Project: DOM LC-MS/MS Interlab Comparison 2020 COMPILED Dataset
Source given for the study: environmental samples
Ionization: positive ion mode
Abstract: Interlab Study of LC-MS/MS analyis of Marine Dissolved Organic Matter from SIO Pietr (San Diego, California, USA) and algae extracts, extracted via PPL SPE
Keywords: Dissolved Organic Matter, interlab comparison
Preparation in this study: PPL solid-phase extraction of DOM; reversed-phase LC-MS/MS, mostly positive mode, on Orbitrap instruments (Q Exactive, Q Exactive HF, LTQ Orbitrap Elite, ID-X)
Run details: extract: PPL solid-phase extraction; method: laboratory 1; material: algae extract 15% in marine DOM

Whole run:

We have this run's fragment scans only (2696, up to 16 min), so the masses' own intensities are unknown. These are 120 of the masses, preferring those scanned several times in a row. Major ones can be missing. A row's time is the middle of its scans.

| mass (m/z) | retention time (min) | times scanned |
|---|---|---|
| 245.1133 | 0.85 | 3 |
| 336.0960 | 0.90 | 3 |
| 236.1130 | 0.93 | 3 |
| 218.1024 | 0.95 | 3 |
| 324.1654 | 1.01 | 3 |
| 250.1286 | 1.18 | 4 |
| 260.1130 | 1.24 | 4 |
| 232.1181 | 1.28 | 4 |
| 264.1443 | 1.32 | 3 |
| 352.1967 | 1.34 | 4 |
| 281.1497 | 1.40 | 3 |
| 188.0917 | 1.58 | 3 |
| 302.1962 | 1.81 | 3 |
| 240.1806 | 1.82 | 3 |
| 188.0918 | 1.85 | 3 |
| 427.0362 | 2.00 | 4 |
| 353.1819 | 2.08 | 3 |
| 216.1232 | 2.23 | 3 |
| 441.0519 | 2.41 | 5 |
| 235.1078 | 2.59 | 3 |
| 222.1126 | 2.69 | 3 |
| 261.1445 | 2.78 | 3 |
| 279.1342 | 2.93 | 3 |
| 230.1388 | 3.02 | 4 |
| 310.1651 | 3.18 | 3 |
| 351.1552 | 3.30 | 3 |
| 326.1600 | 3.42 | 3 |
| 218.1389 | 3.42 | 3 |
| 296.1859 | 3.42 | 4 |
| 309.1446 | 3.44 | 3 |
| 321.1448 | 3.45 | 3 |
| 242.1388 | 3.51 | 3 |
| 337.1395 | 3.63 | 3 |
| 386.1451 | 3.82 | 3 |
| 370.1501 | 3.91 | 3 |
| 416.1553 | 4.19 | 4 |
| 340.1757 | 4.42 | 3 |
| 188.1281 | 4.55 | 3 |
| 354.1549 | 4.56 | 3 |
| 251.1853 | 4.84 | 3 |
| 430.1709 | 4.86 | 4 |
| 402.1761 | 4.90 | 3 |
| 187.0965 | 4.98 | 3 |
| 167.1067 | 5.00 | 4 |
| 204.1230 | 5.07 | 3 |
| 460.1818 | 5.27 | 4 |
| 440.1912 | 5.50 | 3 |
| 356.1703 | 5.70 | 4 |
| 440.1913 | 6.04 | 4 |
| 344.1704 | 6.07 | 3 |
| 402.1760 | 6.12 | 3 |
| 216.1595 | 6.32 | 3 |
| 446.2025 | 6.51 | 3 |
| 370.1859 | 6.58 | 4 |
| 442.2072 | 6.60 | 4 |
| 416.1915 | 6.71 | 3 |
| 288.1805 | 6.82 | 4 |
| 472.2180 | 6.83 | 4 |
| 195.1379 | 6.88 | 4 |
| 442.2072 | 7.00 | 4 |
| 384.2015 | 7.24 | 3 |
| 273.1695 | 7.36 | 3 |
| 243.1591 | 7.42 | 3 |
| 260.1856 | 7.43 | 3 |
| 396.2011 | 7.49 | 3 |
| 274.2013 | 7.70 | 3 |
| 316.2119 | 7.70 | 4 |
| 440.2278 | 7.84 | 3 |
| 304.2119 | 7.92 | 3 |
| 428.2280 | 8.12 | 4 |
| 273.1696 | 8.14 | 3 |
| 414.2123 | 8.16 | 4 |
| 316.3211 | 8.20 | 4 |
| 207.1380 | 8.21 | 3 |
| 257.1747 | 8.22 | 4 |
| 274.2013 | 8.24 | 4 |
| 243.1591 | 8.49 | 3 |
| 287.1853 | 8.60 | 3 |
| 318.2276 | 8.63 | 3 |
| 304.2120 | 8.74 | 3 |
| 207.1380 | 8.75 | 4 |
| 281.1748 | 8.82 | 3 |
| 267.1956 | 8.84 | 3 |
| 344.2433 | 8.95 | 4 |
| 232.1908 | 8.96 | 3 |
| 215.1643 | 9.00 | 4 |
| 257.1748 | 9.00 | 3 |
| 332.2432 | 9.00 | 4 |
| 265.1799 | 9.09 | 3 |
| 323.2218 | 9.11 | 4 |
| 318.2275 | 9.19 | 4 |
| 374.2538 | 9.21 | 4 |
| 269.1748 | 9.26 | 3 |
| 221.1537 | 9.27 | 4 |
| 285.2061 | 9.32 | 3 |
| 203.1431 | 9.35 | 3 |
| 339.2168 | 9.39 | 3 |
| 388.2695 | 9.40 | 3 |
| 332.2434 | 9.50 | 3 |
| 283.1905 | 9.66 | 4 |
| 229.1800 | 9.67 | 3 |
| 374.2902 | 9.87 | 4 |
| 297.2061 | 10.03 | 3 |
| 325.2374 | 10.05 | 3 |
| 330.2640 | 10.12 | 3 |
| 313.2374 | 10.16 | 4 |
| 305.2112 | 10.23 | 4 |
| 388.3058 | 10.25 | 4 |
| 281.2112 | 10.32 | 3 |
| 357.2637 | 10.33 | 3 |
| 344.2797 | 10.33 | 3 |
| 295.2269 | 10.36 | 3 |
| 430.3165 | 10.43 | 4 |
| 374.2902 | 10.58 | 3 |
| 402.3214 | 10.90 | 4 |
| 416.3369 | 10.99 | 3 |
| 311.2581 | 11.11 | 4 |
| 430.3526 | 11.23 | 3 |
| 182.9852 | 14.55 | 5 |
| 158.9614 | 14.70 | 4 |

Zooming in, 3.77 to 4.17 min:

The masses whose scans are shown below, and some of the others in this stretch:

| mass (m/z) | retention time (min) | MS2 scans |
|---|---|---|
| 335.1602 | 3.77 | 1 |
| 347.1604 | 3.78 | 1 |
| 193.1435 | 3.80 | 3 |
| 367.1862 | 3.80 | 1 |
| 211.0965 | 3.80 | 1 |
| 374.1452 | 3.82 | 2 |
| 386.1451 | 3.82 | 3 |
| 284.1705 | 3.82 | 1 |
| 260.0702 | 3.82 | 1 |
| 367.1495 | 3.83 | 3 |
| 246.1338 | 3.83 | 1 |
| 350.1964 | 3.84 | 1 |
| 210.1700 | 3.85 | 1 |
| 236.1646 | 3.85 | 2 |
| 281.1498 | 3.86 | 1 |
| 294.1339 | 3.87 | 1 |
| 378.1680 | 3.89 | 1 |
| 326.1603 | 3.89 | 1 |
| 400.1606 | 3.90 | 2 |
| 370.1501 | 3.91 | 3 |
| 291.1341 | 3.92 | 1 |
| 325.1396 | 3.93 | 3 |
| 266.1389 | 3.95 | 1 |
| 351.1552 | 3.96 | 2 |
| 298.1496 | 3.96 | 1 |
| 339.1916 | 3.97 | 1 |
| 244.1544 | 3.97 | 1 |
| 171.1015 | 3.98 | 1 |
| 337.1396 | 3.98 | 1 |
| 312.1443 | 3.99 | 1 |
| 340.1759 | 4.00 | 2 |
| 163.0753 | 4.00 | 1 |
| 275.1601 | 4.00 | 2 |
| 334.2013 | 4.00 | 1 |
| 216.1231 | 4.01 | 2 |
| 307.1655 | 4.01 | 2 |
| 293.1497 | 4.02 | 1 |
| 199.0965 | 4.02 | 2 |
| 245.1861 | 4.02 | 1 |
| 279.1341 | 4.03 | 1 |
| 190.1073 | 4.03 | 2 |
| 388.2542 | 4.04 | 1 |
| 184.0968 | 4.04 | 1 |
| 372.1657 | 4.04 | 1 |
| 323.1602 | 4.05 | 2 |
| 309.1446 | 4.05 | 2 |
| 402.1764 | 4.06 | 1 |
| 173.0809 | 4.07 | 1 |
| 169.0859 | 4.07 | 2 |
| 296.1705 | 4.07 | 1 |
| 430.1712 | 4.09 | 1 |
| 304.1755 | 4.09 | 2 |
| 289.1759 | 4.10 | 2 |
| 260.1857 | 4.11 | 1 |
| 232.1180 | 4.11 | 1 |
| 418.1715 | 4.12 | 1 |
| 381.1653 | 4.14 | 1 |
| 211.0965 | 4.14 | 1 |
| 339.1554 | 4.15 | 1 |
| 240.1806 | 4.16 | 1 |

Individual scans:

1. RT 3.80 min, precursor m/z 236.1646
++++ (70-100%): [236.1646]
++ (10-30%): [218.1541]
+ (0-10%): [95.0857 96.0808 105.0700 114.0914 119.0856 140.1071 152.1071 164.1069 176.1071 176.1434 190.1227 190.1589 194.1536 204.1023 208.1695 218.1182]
Ion formula C14H22NO2+; adduct and structure open.
Peak formulas, by exact mass:
96.0808: C6H10N+
105.0700: C8H9+
114.0914: C6H12NO+
119.0856: C9H11+
152.1071: C9H14NO+ loss of C5H8O
190.1227: C12H16NO+ loss of C2H6O
194.1536: C12H20NO+ loss of C2H2O
208.1695: C13H22NO+ loss of CO
218.1541: C14H20NO+ loss of H2O
236.1646: precursor

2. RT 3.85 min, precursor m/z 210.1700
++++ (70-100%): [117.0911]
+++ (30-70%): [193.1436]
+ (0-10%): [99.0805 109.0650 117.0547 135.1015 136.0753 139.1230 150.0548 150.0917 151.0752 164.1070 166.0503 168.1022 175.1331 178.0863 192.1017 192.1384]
Likely formula C9H20O4 ([M+NH4]+, ion C9H24NO4+).
Possible structures for C9H20O4 [M+NH4]+ (probability):
1-[2-(2-hydroxypropoxy)propoxy]propan-2-ol, CC(O)COCC(C)OCC(C)O (12%)
3-[3-(3-hydroxypropoxy)propoxy]propan-1-ol, OCCCOCCCOCCCO (8%)
other (80%)
Peak formulas, by exact mass:
99.0805: C6H11O+
117.0911: C6H13O2+
135.1015: C6H15O3+ loss of C3H9NO
175.1331: C9H19O3+ loss of H2O + NH3
193.1436: C9H21O4+ loss of NH3

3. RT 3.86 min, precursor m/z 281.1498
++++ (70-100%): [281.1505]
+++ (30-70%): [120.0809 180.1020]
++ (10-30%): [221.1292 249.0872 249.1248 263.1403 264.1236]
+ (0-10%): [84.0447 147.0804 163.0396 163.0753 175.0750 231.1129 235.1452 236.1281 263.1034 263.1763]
Likely formula C14H20N2O4 ([M+H]+, ion C14H21N2O4+).
Possible structures for C14H20N2O4 [M+H]+ (probability):
COC(=O)C(Cc1ccccc1)NC(=O)C(N)C(C)O (in silico) (17%)
other (83%)
Peak formulas, by exact mass:
84.0447: C4H6NO+
120.0809: C8H10N+
147.0804: C10H11O+
163.0396: C9H7O3+
163.0753: C10H11O2+
175.0750: C11H11O2+
180.1020: C10H14NO2+
221.1292: C12H17N2O2+ loss of C2H4O2
231.1129: C13H15N2O2+
235.1452: C13H19N2O2+ loss of CH2O2
236.1281: C13H18NO3+ loss of CH3NO
264.1236: C14H18NO4+ loss of NH3
281.1505: precursor

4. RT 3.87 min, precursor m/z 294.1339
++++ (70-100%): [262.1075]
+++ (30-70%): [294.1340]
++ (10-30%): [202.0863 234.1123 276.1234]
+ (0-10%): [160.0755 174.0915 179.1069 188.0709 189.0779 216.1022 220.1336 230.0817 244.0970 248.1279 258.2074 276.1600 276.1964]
Likely formula C15H19NO5 ([M+H]+, ion C15H20NO5+).
Peak formulas, by exact mass:
160.0755: C10H10NO+
174.0915: C11H12NO+
202.0863: C12H12NO2+ loss of C3H8O3
216.1022: C13H14NO2+ loss of C2H6O3
220.1336: C13H18NO2+ loss of C2H2O3
230.0817: C13H12NO3+
234.1123: C13H16NO3+ loss of C2H4O2
244.0970: C14H14NO3+
248.1279: C14H18NO3+ loss of CH2O2
262.1075: C14H16NO4+ loss of CH4O
276.1234: C15H18NO4+ loss of H2O
294.1340: precursor

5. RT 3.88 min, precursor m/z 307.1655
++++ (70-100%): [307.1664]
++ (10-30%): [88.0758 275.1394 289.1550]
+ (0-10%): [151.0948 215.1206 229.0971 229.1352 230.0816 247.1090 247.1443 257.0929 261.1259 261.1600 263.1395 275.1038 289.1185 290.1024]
Ion formula C16H23N2O4+; adduct and structure open.
Peak formulas, by exact mass:
88.0758: C4H10NO+
229.0971: C13H13N2O2+
230.0816: C13H12NO3+
247.1443: C14H19N2O2+ loss of C2H4O2
261.1600: C15H21N2O2+ loss of CH2O2
263.1395: C14H19N2O3+ loss of C2H4O
275.1394: C15H19N2O3+ loss of CH4O
289.1550: C16H21N2O3+ loss of H2O
307.1664: precursor

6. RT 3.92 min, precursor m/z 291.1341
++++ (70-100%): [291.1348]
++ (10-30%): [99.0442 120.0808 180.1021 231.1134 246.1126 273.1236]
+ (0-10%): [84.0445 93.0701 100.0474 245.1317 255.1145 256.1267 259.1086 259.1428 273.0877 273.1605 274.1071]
Ion formula C15H19N2O4+; adduct and structure open.
Peak formulas, by exact mass:
84.0445: C4H6NO+
93.0701: C7H9+
99.0442: C5H7O2+
120.0808: C8H10N+
180.1021: C10H14NO2+
231.1134: C13H15N2O2+ loss of C2H4O2
246.1126: C14H16NO3+ loss of CH3NO
259.1086: C14H15N2O3+ loss of CH4O
273.1236: C15H17N2O3+ loss of H2O
274.1071: C15H16NO4+ loss of NH3
291.1348: precursor

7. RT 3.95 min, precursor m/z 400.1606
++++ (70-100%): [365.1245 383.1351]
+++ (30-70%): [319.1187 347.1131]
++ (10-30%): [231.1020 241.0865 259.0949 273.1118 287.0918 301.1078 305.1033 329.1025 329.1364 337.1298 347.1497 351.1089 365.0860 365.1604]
Likely formula C18H22O9 ([M+NH4]+, ion C18H26NO9+).
Peak formulas, by exact mass:
231.1020: C14H15O3+
241.0865: C15H13O3+
273.1118: C16H17O4+
287.0918: C16H15O5+
301.1078: C17H17O5+
319.1187: C17H19O6+
329.1025: C18H17O6+
347.1131: C18H19O7+ loss of 2 H2O + NH3
365.1245: C18H21O8+ loss of H2O + NH3
383.1351: C18H23O9+ loss of NH3

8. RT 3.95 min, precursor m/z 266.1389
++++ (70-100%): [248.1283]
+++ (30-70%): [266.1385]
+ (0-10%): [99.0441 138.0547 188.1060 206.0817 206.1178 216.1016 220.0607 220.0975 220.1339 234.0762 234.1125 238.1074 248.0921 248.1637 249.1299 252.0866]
Ion formula C14H20NO4+; adduct and structure open.
Peak formulas, by exact mass:
99.0441: C5H7O2+
138.0547: C7H8NO2+
206.1178: C12H16NO2+ loss of C2H4O2
234.1125: C13H16NO3+ loss of CH4O
248.1283: C14H18NO3+ loss of H2O
266.1385: precursor

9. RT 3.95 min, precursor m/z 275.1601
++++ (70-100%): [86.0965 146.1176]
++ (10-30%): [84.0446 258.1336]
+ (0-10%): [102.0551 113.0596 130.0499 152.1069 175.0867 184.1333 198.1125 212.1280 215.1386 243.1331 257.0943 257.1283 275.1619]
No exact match. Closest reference: gamma-Glutamylleucine, CC(C)CC(NC(=O)CCC(N)C(=O)O)C(=O)O ([M+H]+ 261.1445), shifted by +14.0157 (+CH2). So [M+H]+ of C12H22N2O5. Probably one more CH2 (methylated form or homolog); the site is not known.
Peak formulas, by exact mass:
84.0446: C4H6NO+
86.0965: C5H12N+
102.0551: C4H8NO2+
130.0499: C5H8NO3+
146.1176: C7H16NO2+
152.1069: C9H14NO+
184.1333: C10H18NO2+ loss of C2H5NO3
198.1125: C10H16NO3+ loss of C2H7NO2
212.1280: C11H18NO3+ loss of CH5NO2
258.1336: C12H20NO5+ loss of NH3
275.1619: precursor

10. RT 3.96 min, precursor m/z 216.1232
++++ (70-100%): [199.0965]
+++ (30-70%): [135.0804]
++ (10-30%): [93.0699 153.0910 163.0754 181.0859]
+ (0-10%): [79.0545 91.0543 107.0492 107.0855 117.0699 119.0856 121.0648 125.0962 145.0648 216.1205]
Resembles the [M+NH4]+ spectrum of Isolactarorufin (CC1(C)CC2C(C1)C(C)(O)C13CC1(COC3=O)C2O, m/z 284.1856); the precursor differs by -C5H8. That gives C10H14O4 ([M+NH4]+). The link is tentative.
Peak formulas, by exact mass:
79.0545: C6H7+
91.0543: C7H7+
93.0699: C7H9+
107.0492: C7H7O+
107.0855: C8H11+
117.0699: C9H9+
119.0856: C9H11+
121.0648: C8H9O+
135.0804: C9H11O+
145.0648: C10H9O+
153.0910: C9H13O2+ loss of CH5NO2
163.0754: C10H11O2+ loss of 2 H2O + NH3
181.0859: C10H13O3+ loss of H2O + NH3
199.0965: C10H15O4+ loss of NH3

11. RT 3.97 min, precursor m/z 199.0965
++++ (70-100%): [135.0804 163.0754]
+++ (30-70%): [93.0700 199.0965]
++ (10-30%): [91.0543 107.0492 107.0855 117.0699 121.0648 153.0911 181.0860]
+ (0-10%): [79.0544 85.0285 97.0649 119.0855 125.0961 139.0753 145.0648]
Elutes with scan 10, and the two masses fit one molecule, C10H14O4, as [M+NH4]+ there and [M+H]+ here. So this ion is probably C10H15O4+.
Peak formulas, by exact mass:
79.0544: C6H7+
91.0543: C7H7+
93.0700: C7H9+
107.0492: C7H7O+ loss of C3H8O3
107.0855: C8H11+ loss of C2H4O4
117.0699: C9H9+
119.0855: C9H11+ loss of CH4O4
121.0648: C8H9O+ loss of C2H6O3
125.0961: C8H13O+ loss of C2H2O3
135.0804: C9H11O+ loss of CH2O2 + H2O
145.0648: C10H9O+ loss of 3 H2O
153.0911: C9H13O2+ loss of CH2O2
163.0754: C10H11O2+ loss of 2 H2O
181.0860: C10H13O3+ loss of H2O
199.0965: precursor

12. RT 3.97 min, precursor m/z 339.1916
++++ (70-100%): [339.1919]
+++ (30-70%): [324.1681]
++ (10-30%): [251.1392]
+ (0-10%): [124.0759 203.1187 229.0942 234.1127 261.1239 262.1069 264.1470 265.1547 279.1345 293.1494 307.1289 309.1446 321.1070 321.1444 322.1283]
Tentative composition C17H27N2O5+.
Peak formulas, by exact mass:
234.1127: C13H16NO3+
251.1392: C13H19N2O3+ loss of C4H8O2
265.1547: C14H21N2O3+ loss of C3H6O2
279.1345: C14H19N2O4+ loss of C3H8O
293.1494: C15H21N2O4+ loss of C2H6O
309.1446: C15H21N2O5+ loss of C2H6
324.1681: C16H24N2O5+•
339.1919: precursor

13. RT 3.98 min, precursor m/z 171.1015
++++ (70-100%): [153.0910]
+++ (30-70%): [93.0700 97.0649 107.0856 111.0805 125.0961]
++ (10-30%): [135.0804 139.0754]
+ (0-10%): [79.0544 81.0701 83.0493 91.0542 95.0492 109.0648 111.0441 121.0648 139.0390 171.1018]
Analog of Terrein (CC=CC1=CC(=O)C(O)C1O); mass difference +16.0313, +CH4. Likely C9H14O3, observed as [M+H]+. Treat the relationship as a lead only.
Peak formulas, by exact mass:
79.0544: C6H7+ loss of C3H8O3
81.0701: C6H9+ loss of C3H6O3
91.0542: C7H7+
93.0700: C7H9+ loss of C2H6O3
95.0492: C6H7O+ loss of C3H8O2
107.0856: C8H11+ loss of CH2O2 + H2O
109.0648: C7H9O+ loss of C2H6O2
111.0441: C6H7O2+ loss of C3H8O
111.0805: C7H11O+ loss of C2H4O2
125.0961: C8H13O+ loss of CH2O2
135.0804: C9H11O+ loss of 2 H2O
153.0910: C9H13O2+ loss of H2O
171.1018: precursor

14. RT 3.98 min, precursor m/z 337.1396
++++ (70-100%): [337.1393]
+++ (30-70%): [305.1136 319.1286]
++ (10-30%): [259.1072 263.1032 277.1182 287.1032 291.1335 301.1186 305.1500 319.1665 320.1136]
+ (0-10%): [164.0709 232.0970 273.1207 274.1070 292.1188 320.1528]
Tentative composition C16H21N2O6+.
Peak formulas, by exact mass:
164.0709: C9H10NO2+
232.0970: C13H14NO3+
259.1072: C14H15N2O3+ loss of C2H6O3
263.1032: C13H15N2O4+ loss of C3H6O2
273.1207: C12H19NO6+•
274.1070: C15H16NO4+ loss of CH5NO2
277.1182: C14H17N2O4+ loss of C2H4O2
287.1032: C15H15N2O4+
291.1335: C15H19N2O4+ loss of CH2O2
292.1188: C15H18NO5+ loss of CH3NO
301.1186: C16H17N2O4+ loss of 2 H2O
305.1136: C15H17N2O5+ loss of CH4O
319.1286: C16H19N2O5+ loss of H2O
320.1136: C16H18NO6+ loss of NH3
337.1393: precursor

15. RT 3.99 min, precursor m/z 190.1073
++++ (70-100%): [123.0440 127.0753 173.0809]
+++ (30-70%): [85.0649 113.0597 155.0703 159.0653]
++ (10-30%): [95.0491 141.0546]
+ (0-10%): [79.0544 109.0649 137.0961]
Likely formula C8H12O4 ([M+NH4]+, ion C8H16NO4+).
Possible structures for C8H12O4 [M+NH4]+ (probability):
methyl 5,5-dimethyl-2-oxooxolane-3-carboxylate, COC(=O)C1CC(C)(C)OC1=O (13%)
methyl (2R,3R)-2,3-dimethyl-5-oxooxolane-2-carboxylate, COC(=O)C1(C)OC(=O)CC1C (3%)
other (84%)
Peak formulas, by exact mass:
79.0544: C6H7+
85.0649: C5H9O+
95.0491: C6H7O+
113.0597: C6H9O2+ loss of C2H7NO2
123.0440: C7H7O2+
127.0753: C7H11O2+ loss of CH5NO2
141.0546: C7H9O3+
155.0703: C8H11O3+ loss of H2O + NH3
159.0653: C7H11O4+ loss of CH5N
173.0809: C8H13O4+ loss of NH3

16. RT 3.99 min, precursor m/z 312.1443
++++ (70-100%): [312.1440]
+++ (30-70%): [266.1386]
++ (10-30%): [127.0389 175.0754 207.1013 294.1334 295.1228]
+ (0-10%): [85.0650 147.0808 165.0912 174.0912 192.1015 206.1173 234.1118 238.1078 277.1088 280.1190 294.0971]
Likely formula C15H21NO6 ([M+H]+, ion C15H22NO6+).
Possible structures for C15H21NO6 [M+H]+ (probability):
Domoic acid, CC(=CC=CC(C)C(=O)O)C1CNC(C(=O)O)C1CC(=O)O (17%)
other (83%)
Peak formulas, by exact mass:
85.0650: C5H9O+
127.0389: C6H7O3+
147.0808: C10H11O+
165.0912: C10H13O2+
174.0912: C11H12NO+
175.0754: C11H11O2+
192.1015: C11H14NO2+
206.1173: C12H16NO2+
207.1013: C12H15O3+
234.1118: C13H16NO3+ loss of C2H6O3
238.1078: C12H16NO4+ loss of C3H6O2
266.1386: C14H20NO4+ loss of CH2O2
280.1190: C14H18NO5+ loss of CH4O
294.1334: C15H20NO5+ loss of H2O
312.1440: precursor

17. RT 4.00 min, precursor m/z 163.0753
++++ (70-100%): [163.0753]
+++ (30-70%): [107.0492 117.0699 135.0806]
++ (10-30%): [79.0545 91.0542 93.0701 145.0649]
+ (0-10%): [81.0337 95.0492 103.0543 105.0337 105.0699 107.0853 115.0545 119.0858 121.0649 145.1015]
Elutes with scan 10, and the two masses fit one molecule, C10H14O4, as [M+NH4]+ there and [M+H-2H2O]+ here. So this ion is probably C10H11O2+.
Peak formulas, by exact mass:
79.0545: C6H7+ loss of C4H4O2
91.0542: C7H7+ loss of C3H4O2
93.0701: C7H9+ loss of C3H2O2
95.0492: C6H7O+ loss of C4H4O
103.0543: C8H7+ loss of C2H4O2
105.0337: C7H5O+ loss of C3H6O
105.0699: C8H9+ loss of C2H2O2
107.0492: C7H7O+ loss of C3H4O
107.0853: C8H11+ loss of C2O2
115.0545: C9H7+ loss of CH4O2
117.0699: C9H9+ loss of CH2O2
119.0858: C9H11+ loss of CO2
121.0649: C8H9O+ loss of C2H2O
135.0806: C9H11O+ loss of CO
145.0649: C10H9O+ loss of H2O
163.0753: precursor

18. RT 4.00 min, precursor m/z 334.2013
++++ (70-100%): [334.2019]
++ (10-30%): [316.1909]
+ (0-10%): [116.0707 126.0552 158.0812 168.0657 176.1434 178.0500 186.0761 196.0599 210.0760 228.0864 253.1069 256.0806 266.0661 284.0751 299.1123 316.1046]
Tentative composition C19H28NO4+.
Peak formulas, by exact mass:
116.0707: C5H10NO2+
126.0552: C6H8NO2+
158.0812: C7H12NO3+
168.0657: C8H10NO3+
176.1434: C12H18N+
178.0500: C9H8NO3+
186.0761: C8H12NO4+
196.0599: C9H10NO4+
210.0760: C10H12NO4+
316.1909: C19H26NO3+ loss of H2O
334.2019: precursor

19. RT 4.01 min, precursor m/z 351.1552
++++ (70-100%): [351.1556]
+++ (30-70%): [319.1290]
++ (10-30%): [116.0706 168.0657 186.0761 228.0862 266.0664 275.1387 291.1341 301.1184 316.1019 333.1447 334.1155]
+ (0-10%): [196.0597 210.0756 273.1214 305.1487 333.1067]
Tentative composition C17H23N2O6+.
Peak formulas, by exact mass:
116.0706: C5H10NO2+
168.0657: C8H10NO3+
186.0761: C8H12NO4+
196.0597: C9H10NO4+
210.0756: C10H12NO4+
228.0862: C10H14NO5+
266.0664: C12H12NO6+ loss of C5H11N
273.1214: C12H19NO6+•
275.1387: C15H19N2O3+ loss of C2H4O3
291.1341: C15H19N2O4+ loss of C2H4O2
301.1184: C16H17N2O4+
319.1290: C16H19N2O5+ loss of CH4O
333.1447: C17H21N2O5+ loss of H2O
351.1556: precursor

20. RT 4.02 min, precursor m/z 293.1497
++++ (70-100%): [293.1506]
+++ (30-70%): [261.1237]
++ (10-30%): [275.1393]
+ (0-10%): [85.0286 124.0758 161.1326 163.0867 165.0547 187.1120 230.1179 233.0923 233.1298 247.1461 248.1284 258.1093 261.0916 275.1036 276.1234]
Likely formula C15H20N2O4 ([M+H]+, ion C15H21N2O4+).
Peak formulas, by exact mass:
85.0286: C4H5O2+
124.0758: C7H10NO+
161.1326: C12H17+
163.0867: C9H11N2O+
165.0547: C9H9O3+
187.1120: C13H15O+
230.1179: C14H16NO2+ loss of CH5NO2
233.0923: C12H13N2O3+ loss of C3H8O
248.1284: C14H18NO3+ loss of CH3NO
261.1237: C14H17N2O3+ loss of CH4O
275.1393: C15H19N2O3+ loss of H2O
276.1234: C15H18NO4+ loss of NH3
293.1506: precursor

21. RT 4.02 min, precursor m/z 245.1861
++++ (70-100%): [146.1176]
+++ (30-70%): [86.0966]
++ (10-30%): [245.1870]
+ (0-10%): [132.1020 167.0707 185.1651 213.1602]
Likely formula C12H24N2O3 ([M+H]+, ion C12H25N2O3+).
Possible structures for C12H24N2O3 [M+H]+ (probability):
COC(=O)C(CC(C)C)NC(=O)C(N)C(C)C (12%)
other (88%)
Peak formulas, by exact mass:
86.0966: C5H12N+
146.1176: C7H16NO2+ loss of C5H9NO
185.1651: C10H21N2O+ loss of C2H4O2
245.1870: precursor

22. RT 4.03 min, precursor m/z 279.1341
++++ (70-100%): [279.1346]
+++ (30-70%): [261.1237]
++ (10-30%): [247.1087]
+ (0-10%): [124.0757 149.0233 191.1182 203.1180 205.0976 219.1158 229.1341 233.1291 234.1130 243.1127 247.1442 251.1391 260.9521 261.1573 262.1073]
Ion formula C14H19N2O4+; adduct and structure open.
Peak formulas, by exact mass:
124.0757: C7H10NO+
149.0233: C8H5O3+
203.1180: C12H15N2O+ loss of C2H4O3
205.0976: C11H13N2O2+ loss of C3H6O2
233.1291: C13H17N2O2+ loss of CH2O2
234.1130: C13H16NO3+ loss of CH3NO
247.1087: C13H15N2O3+ loss of CH4O
251.1391: C13H19N2O3+ loss of CO
261.1237: C14H17N2O3+ loss of H2O
262.1073: C14H16NO4+ loss of NH3
279.1346: precursor

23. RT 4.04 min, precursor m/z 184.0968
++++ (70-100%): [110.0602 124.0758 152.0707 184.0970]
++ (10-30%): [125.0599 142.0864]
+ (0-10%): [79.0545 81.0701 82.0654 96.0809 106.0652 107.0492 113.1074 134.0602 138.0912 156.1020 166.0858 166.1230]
Likely formula C9H13NO3 ([M+H]+, ion C9H14NO3+).
Peak formulas, by exact mass:
82.0654: C5H8N+
96.0809: C6H10N+ loss of C3H4O3
106.0652: C7H8N+ loss of C2H6O3
110.0602: C6H8NO+ loss of C3H6O2
124.0758: C7H10NO+ loss of C2H4O2
125.0599: C7H9O2+ loss of C2H5NO
134.0602: C8H8NO+
138.0912: C8H12NO+ loss of CH2O2
142.0864: C7H12NO2+ loss of C2H2O
152.0707: C8H10NO2+ loss of CH4O
156.1020: C8H14NO2+ loss of CO
166.0858: C9H12NO2+ loss of H2O
184.0970: precursor

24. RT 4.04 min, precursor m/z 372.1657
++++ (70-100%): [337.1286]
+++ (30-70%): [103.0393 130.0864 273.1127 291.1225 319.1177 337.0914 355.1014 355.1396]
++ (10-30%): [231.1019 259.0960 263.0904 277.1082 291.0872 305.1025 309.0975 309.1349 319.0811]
Ion formula C17H26NO8+; adduct and structure open.
Peak formulas, by exact mass:
103.0393: C4H7O3+
231.1019: C14H15O3+
259.0960: C15H15O4+
273.1127: C16H17O4+
277.1082: C15H17O5+
291.0872: C15H15O6+
291.1225: C16H19O5+
305.1025: C16H17O6+
309.0975: C15H17O7+
319.1177: C17H19O6+ loss of 2 H2O + NH3
337.1286: C17H21O7+ loss of H2O + NH3
355.1396: C17H23O8+ loss of NH3

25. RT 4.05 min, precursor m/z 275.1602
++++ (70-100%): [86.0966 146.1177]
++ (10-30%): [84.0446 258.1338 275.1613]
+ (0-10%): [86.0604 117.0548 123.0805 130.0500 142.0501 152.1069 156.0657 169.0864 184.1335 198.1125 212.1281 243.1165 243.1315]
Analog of gamma-Glutamylleucine (CC(C)CC(NC(=O)CCC(N)C(=O)O)C(=O)O); mass difference +14.0157, +CH2. That gives C12H22N2O5 ([M+H]+). Reads as one more CH2 (methylated form or homolog).
Peak formulas, by exact mass:
84.0446: C4H6NO+
86.0604: C4H8NO+
86.0966: C5H12N+
130.0500: C5H8NO3+
142.0501: C6H8NO3+
146.1177: C7H16NO2+
152.1069: C9H14NO+
156.0657: C7H10NO3+
169.0864: C9H13O3+
184.1335: C10H18NO2+ loss of C2H5NO3
198.1125: C10H16NO3+ loss of C2H7NO2
212.1281: C11H18NO3+ loss of CH5NO2
258.1338: C12H20NO5+ loss of NH3
275.1613: precursor

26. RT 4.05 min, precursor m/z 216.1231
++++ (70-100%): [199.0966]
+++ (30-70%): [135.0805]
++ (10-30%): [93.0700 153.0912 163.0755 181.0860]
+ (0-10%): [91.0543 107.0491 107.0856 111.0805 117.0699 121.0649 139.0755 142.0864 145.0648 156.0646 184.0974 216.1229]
Ion formula C10H18NO4+; adduct and structure open.
Peak formulas, by exact mass:
91.0543: C7H7+
93.0700: C7H9+
117.0699: C9H9+
135.0805: C9H11O+
153.0912: C9H13O2+ loss of CH5NO2
163.0755: C10H11O2+ loss of 2 H2O + NH3
181.0860: C10H13O3+ loss of H2O + NH3
199.0966: C10H15O4+ loss of NH3
216.1229: precursor

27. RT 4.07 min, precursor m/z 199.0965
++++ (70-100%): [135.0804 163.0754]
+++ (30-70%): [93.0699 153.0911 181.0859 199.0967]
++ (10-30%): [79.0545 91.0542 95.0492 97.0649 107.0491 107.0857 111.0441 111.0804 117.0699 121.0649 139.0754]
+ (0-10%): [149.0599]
Elutes with scan 10, and the two masses fit one molecule, C10H14O4, as [M+NH4]+ there and [M+H]+ here. That would make the ion C10H15O4+.
Peak formulas, by exact mass:
79.0545: C6H7+
91.0542: C7H7+
93.0699: C7H9+
95.0492: C6H7O+
97.0649: C6H9O+
107.0491: C7H7O+ loss of C3H8O3
107.0857: C8H11+ loss of C2H4O4
111.0804: C7H11O+ loss of C3H4O3
121.0649: C8H9O+ loss of C2H6O3
135.0804: C9H11O+ loss of CH2O2 + H2O
139.0754: C8H11O2+ loss of C2H4O2
153.0911: C9H13O2+ loss of CH2O2
163.0754: C10H11O2+ loss of 2 H2O
181.0859: C10H13O3+ loss of H2O
199.0967: precursor

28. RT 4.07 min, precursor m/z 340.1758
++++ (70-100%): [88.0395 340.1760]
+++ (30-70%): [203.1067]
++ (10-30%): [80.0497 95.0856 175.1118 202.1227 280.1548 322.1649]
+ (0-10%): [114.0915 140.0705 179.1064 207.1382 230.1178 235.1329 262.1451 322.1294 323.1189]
Likely formula C17H25NO6 ([M+H]+, ion C17H26NO6+).
Peak formulas, by exact mass:
80.0497: C5H6N+
88.0395: C3H6NO2+
95.0856: C7H11+
114.0915: C6H12NO+
140.0705: C7H10NO2+
175.1118: C12H15O+
179.1064: C11H15O2+
202.1227: C13H16NO+
203.1067: C13H15O2+
207.1382: C13H19O2+
230.1178: C14H16NO2+
235.1329: C14H19O3+
280.1548: C15H22NO4+ loss of C2H4O2
322.1649: C17H24NO5+ loss of H2O
340.1760: precursor

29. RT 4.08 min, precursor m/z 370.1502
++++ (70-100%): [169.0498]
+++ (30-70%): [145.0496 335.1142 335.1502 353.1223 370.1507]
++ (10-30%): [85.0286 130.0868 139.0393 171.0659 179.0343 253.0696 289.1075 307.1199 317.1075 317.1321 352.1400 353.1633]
Ion formula C17H24NO8+; adduct and structure open.
Peak formulas, by exact mass:
85.0286: C4H5O2+
139.0393: C7H7O3+
145.0496: C6H9O4+
169.0498: C8H9O4+
171.0659: C8H11O4+
179.0343: C9H7O4+
289.1075: C16H17O5+
352.1400: C17H22NO7+ loss of H2O
353.1223: C17H21O8+ loss of NH3
370.1507: precursor

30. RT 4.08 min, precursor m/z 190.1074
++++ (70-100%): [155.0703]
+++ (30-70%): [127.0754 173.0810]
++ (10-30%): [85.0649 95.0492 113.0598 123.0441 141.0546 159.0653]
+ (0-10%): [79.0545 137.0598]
Likely formula C8H12O4 ([M+NH4]+, ion C8H16NO4+).
Possible structures for C8H12O4 [M+NH4]+ (probability):
methyl 5,5-dimethyl-2-oxooxolane-3-carboxylate, COC(=O)C1CC(C)(C)OC1=O (13%)
methyl (2R,3R)-2,3-dimethyl-5-oxooxolane-2-carboxylate, COC(=O)C1(C)OC(=O)CC1C (3%)
other (84%)
Peak formulas, by exact mass:
85.0649: C5H9O+
95.0492: C6H7O+
113.0598: C6H9O2+ loss of C2H7NO2
123.0441: C7H7O2+
127.0754: C7H11O2+ loss of CH5NO2
141.0546: C7H9O3+
155.0703: C8H11O3+ loss of H2O + NH3
159.0653: C7H11O4+ loss of CH5N
173.0810: C8H13O4+ loss of NH3

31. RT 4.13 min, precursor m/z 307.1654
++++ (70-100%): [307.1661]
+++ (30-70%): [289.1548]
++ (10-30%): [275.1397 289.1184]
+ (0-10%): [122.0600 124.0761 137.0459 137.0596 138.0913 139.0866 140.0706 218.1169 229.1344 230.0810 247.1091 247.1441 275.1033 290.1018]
Ion formula C16H23N2O4+; adduct and structure open.
Peak formulas, by exact mass:
122.0600: C7H8NO+
124.0761: C7H10NO+
137.0596: C8H9O2+
138.0913: C8H12NO+
139.0866: C7H11N2O+
140.0706: C7H10NO2+
218.1169: C13H16NO2+ loss of C3H7NO2
229.1344: C14H17N2O+ loss of C2H6O3
230.0810: C13H12NO3+
247.1441: C14H19N2O2+ loss of C2H4O2
275.1397: C15H19N2O3+ loss of CH4O
289.1548: C16H21N2O3+ loss of H2O
307.1661: precursor

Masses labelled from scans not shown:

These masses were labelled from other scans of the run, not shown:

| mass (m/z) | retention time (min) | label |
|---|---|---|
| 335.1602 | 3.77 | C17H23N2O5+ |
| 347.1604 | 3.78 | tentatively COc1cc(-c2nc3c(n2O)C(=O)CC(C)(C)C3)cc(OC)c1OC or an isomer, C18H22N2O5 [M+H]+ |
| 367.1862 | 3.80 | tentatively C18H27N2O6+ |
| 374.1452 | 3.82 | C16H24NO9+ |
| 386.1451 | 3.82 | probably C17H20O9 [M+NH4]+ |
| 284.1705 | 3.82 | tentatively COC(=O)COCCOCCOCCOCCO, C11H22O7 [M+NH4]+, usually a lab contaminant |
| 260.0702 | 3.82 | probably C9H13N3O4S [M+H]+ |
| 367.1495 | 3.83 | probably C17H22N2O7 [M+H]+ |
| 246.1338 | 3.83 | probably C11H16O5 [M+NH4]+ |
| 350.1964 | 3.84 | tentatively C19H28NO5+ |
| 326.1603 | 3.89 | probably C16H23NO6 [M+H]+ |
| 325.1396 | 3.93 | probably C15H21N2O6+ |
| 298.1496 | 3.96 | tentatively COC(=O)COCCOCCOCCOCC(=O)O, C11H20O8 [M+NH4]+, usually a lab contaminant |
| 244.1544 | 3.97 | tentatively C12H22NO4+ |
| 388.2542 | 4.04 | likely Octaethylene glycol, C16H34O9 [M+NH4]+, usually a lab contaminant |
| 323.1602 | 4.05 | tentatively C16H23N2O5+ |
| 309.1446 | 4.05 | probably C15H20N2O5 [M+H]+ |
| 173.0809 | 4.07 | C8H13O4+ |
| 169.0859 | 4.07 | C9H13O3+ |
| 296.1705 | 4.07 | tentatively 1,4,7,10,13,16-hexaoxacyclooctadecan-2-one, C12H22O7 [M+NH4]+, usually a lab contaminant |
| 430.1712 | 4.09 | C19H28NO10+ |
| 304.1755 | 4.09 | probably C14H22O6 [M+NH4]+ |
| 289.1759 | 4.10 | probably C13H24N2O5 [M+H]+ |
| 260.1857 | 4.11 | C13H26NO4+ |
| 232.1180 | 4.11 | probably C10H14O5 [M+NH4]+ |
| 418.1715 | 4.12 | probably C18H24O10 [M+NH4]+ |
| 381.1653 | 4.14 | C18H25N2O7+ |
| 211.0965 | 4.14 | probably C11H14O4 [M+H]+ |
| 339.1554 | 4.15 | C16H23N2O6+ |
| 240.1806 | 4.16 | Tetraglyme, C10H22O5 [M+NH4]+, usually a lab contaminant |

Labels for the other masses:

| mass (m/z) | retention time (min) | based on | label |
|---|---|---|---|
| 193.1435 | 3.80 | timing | probably [M+H]+ of the molecule that gives 210.1700 (C9H20O4) |
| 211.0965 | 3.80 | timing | probably [M+H-H2O]+ of the molecule that gives 246.1338 (C11H16O5) |
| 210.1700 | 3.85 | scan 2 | probably C9H20O4 [M+NH4]+ |
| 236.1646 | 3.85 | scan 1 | C14H22NO2+ |
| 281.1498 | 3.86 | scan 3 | probably C14H20N2O4 [M+H]+ |
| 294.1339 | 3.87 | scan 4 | probably C15H19NO5 [M+H]+ |
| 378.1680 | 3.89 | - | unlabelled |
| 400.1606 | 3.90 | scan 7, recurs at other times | probably C18H22O9 [M+NH4]+ (perhaps background, or a peak's tail) |
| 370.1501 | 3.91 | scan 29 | C17H24NO8+ |
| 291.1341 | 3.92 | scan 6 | C15H19N2O4+ |
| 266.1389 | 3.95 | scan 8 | C14H20NO4+ |
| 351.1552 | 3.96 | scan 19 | tentatively C17H23N2O6+ |
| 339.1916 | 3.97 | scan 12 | tentatively C17H27N2O5+ |
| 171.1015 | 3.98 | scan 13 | probably C9H14O3 [M+H]+ |
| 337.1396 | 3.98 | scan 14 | tentatively C16H21N2O6+ |
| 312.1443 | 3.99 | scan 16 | probably C15H21NO6 [M+H]+ |
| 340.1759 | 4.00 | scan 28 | probably C17H25NO6 [M+H]+ |
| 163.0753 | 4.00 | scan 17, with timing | probably [M+H-2H2O]+ of the molecule that gives 199.0965 (C10H14O4) |
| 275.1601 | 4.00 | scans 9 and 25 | probably C12H22N2O5 [M+H]+ |
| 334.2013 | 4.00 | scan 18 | tentatively C19H28NO4+ |
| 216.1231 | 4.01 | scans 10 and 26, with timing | probably [M+NH4]+ of the molecule that gives 199.0965 (C10H14O4) |
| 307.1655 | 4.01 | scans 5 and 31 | C16H23N2O4+ |
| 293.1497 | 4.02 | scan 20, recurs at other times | probably C15H20N2O4 [M+H]+ (perhaps background, or a peak's tail) |
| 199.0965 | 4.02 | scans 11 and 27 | probably C10H14O4 [M+H]+ |
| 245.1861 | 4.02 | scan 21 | probably C12H24N2O3 [M+H]+ |
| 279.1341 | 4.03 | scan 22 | C14H19N2O4+ |
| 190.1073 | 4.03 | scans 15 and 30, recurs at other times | probably C8H12O4 [M+NH4]+ (perhaps background, or a peak's tail) |
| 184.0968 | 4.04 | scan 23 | probably C9H13NO3 [M+H]+ |
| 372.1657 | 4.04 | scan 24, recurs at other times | C17H26NO8+ (perhaps background, or a peak's tail) |
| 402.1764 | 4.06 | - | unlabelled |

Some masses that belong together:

- At 3.83 min, 2 masses probably come from one molecule, C11H16O5: 246.1338 [M+NH4]+ and 211.0965 [M+H-H2O]+.
- At 3.85 min, 2 masses probably come from one molecule, C9H20O4: 210.1700 [M+NH4]+ and 193.1435 [M+H]+.
- At 4.02 min, 3 masses probably come from one molecule, C10H14O4: 199.0965 [M+H]+, 216.1231 [M+NH4]+ and 163.0753 [M+H-2H2O]+.